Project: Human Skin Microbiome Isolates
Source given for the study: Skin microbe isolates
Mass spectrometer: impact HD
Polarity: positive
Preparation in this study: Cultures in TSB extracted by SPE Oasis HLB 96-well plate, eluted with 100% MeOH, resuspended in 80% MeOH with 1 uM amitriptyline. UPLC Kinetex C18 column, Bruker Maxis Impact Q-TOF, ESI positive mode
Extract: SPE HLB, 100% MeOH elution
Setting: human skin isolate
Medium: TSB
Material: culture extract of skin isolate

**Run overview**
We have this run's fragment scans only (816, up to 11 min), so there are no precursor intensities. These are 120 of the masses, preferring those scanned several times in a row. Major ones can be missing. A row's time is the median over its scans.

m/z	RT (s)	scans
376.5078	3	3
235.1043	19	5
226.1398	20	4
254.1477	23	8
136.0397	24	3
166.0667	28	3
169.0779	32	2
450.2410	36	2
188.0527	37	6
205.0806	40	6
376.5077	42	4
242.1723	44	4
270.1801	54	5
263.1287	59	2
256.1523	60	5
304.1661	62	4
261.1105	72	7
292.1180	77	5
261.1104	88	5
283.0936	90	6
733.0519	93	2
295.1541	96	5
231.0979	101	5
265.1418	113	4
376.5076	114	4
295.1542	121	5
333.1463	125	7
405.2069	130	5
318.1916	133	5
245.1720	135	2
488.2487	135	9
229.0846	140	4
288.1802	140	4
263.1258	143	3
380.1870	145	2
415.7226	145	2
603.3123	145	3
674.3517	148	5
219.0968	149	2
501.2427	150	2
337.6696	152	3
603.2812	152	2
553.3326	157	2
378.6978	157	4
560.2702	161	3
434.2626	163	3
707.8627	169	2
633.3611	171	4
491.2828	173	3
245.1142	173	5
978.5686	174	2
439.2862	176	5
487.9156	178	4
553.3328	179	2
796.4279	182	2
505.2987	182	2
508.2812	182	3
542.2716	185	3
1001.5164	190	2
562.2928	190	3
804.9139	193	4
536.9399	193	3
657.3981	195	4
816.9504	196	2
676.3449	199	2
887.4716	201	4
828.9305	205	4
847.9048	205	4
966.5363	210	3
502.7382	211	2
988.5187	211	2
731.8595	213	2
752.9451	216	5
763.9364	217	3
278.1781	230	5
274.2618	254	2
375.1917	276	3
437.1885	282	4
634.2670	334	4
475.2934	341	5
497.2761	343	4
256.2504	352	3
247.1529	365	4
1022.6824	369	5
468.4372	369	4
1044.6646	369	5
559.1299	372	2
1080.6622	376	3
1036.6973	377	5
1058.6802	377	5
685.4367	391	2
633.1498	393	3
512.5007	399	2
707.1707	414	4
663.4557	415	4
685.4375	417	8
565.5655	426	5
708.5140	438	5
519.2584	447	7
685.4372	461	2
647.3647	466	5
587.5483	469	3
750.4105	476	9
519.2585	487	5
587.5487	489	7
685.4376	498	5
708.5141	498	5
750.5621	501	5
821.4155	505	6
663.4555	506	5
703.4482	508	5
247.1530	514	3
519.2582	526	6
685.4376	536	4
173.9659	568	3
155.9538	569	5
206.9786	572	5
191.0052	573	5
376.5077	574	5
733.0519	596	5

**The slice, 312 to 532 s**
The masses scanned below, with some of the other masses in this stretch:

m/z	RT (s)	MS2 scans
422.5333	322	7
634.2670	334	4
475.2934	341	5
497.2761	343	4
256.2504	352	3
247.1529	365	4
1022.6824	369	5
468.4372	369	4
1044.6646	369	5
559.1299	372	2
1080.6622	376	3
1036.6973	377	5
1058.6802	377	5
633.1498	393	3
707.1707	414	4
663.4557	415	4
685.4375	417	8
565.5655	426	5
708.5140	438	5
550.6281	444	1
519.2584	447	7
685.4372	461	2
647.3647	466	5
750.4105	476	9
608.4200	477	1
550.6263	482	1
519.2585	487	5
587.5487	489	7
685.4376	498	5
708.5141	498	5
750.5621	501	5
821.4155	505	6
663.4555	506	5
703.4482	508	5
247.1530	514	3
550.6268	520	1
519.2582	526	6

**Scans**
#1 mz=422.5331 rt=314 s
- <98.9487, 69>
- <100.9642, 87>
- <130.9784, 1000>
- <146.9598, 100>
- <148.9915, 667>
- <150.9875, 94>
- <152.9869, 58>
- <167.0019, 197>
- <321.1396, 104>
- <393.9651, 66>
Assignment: Reads as inorganic or metal-containing ion. Confidence 0.80.

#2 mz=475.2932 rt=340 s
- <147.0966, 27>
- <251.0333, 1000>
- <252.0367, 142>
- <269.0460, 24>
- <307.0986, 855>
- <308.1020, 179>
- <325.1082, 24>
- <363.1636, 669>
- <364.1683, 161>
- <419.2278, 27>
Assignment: Tentative composition C26H35N8O+. This ion alone may not settle the call. Much of the strong signal is not assigned to this ion.

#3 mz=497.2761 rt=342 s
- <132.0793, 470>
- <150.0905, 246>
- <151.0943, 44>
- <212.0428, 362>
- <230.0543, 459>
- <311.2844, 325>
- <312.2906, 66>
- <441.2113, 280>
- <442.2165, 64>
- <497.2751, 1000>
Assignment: Tentative composition C26H34N8NaO+. A better scan would help confirm this.

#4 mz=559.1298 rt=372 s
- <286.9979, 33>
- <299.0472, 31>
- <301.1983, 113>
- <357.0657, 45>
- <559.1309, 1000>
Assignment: Tentative composition C26H25ClN6NaO3S+. A better scan would help confirm this.

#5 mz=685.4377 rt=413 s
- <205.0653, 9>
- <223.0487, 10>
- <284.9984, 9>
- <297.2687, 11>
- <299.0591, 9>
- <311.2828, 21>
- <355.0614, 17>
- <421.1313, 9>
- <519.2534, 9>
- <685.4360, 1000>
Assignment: [M+Na]+ of C42H63O4P; best candidate, uncertain: Tris(2,4-di-tert-butylphenyl)phosphate, CC(C)(C)c1ccc(OP(=O)(Oc2ccc(C(C)(C)C)cc2C(C)(C)C)Oc2ccc(C(C)(C)C)cc2C(C)(C)C)c(C(C)(C)C)c1. Confidence 0.61. Class: Organic phosphoric acids and derivatives. This ion alone may not settle the call.
Assigned peaks:
205.0653 C15H9O+
223.0487 C9H13NaO3P+
685.4360 C42H63NaO4P+ (precursor)

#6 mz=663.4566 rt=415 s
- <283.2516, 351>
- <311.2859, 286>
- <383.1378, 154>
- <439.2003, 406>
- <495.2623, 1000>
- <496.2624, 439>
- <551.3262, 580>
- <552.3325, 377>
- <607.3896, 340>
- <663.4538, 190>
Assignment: Appears at about the same time as scan 5, and the two masses fit one molecule, C42H63O4P, as [M+Na]+ there and [M+H]+ here. The ion is then C42H64O4P+.

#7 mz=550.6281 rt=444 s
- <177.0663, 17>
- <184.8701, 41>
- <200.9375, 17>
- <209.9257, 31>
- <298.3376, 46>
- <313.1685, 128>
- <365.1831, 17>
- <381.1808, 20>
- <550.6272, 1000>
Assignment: Reads as inorganic or metal-containing ion. A better scan would help confirm this. Confidence 0.58.

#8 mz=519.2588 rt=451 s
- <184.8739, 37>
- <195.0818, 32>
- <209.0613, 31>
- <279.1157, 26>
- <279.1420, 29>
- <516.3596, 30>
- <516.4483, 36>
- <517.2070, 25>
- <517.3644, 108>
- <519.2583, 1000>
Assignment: Tentative composition C27H34F3N4O3+.

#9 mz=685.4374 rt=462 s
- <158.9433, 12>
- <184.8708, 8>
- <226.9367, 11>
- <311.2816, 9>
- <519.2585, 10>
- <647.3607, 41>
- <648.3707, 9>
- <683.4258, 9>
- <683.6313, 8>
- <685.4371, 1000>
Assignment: Tentative composition C42H63NaO4P+. This ion alone may not settle the call.

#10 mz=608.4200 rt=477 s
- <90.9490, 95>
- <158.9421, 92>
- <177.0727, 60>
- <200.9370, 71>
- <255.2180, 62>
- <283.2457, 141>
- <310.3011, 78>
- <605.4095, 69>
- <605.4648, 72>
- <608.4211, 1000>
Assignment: Tentative composition C31H64NO6P2+. A better scan would help confirm this.

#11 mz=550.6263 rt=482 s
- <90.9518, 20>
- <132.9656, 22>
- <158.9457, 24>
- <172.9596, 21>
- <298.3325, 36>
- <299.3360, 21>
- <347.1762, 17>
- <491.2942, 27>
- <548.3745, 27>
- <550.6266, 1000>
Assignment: Reads as inorganic or metal-containing ion. A better scan would help confirm this. Confidence 0.78.

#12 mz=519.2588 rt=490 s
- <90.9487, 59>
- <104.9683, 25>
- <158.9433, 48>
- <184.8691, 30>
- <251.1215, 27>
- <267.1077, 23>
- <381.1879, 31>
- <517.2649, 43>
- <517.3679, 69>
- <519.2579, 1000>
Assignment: Tentative composition C27H34F3N4O3+. A better scan would help confirm this.

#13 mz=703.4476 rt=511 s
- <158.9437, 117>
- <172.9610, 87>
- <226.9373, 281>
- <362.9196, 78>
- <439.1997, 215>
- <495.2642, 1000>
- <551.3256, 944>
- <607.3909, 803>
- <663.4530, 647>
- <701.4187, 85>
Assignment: Tentative composition C42H65NaO5P+. Confidence 0.87.
Assigned peaks:
172.9610 C3H3NaO5P+
439.1997 C24H33NaO4P+
551.3256 C32H49NaO4P+ (C10H16O lost)
607.3909 C38H56O4P+ (C4H9NaO lost)

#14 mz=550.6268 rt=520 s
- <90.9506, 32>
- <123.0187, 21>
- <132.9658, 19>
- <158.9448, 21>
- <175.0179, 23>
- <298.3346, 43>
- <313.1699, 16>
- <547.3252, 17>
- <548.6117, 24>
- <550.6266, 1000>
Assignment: Reads as inorganic or metal-containing ion. A better scan would help confirm this. Confidence 0.78.

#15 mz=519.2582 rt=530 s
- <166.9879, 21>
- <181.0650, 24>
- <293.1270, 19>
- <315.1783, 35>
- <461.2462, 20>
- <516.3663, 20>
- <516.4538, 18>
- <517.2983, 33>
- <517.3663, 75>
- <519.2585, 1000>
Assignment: Tentative composition C27H34F3N4O3+. A better scan would help confirm this.

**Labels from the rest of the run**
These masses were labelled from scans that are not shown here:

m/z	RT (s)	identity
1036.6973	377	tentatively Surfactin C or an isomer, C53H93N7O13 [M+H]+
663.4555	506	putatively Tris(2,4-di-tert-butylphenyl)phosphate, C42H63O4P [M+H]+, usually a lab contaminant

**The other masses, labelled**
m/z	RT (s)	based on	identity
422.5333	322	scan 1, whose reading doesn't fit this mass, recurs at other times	no label (perhaps background, or a peak's tail)
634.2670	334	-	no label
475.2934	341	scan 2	tentatively C26H35N8O+ (the spectrum may be mixed)
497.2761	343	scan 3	tentatively C26H34N8NaO+
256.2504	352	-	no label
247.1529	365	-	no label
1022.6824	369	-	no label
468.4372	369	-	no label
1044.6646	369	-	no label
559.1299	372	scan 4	tentatively C26H25ClN6NaO3S+
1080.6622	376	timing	probably [M+2Na-H]+ of the molecule that gives 1036.6973 (tentatively Surfactin C or an isomer)
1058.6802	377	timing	probably [M+Na]+ of the molecule that gives 1036.6973 (tentatively Surfactin C or an isomer)
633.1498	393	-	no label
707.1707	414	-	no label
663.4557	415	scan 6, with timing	probably [M+H]+ of the molecule that gives 685.4375 (tentatively Tris(2,4-di-tert-butylphenyl)phosphate), usually a lab contaminant
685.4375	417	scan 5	tentatively Tris(2,4-di-tert-butylphenyl)phosphate, C42H63O4P [M+Na]+, usually a lab contaminant
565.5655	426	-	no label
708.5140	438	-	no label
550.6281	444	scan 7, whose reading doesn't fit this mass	no label
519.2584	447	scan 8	tentatively C27H34F3N4O3+
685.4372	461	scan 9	tentatively C42H63NaO4P+
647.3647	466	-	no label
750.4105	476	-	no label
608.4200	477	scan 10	tentatively C31H64NO6P2+
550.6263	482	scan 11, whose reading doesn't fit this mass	no label
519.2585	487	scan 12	tentatively C27H34F3N4O3+
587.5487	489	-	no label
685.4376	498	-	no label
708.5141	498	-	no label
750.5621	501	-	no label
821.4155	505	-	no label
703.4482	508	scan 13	tentatively C42H65NaO5P+
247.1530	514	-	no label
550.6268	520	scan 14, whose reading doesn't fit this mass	no label
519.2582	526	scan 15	tentatively C27H34F3N4O3+

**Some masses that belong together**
- At 377 s, 3 masses probably come from one molecule, tentatively Surfactin C or an isomer (C53H93N7O13): 1036.6973 [M+H]+, 1058.6802 [M+Na]+ and 1080.6622 [M+2Na-H]+.
- At 417 s, 2 masses probably come from one molecule, tentatively Tris(2,4-di-tert-butylphenyl)phosphate (C42H63O4P), usually a lab contaminant: 685.4375 [M+Na]+ and 663.4557 [M+H]+.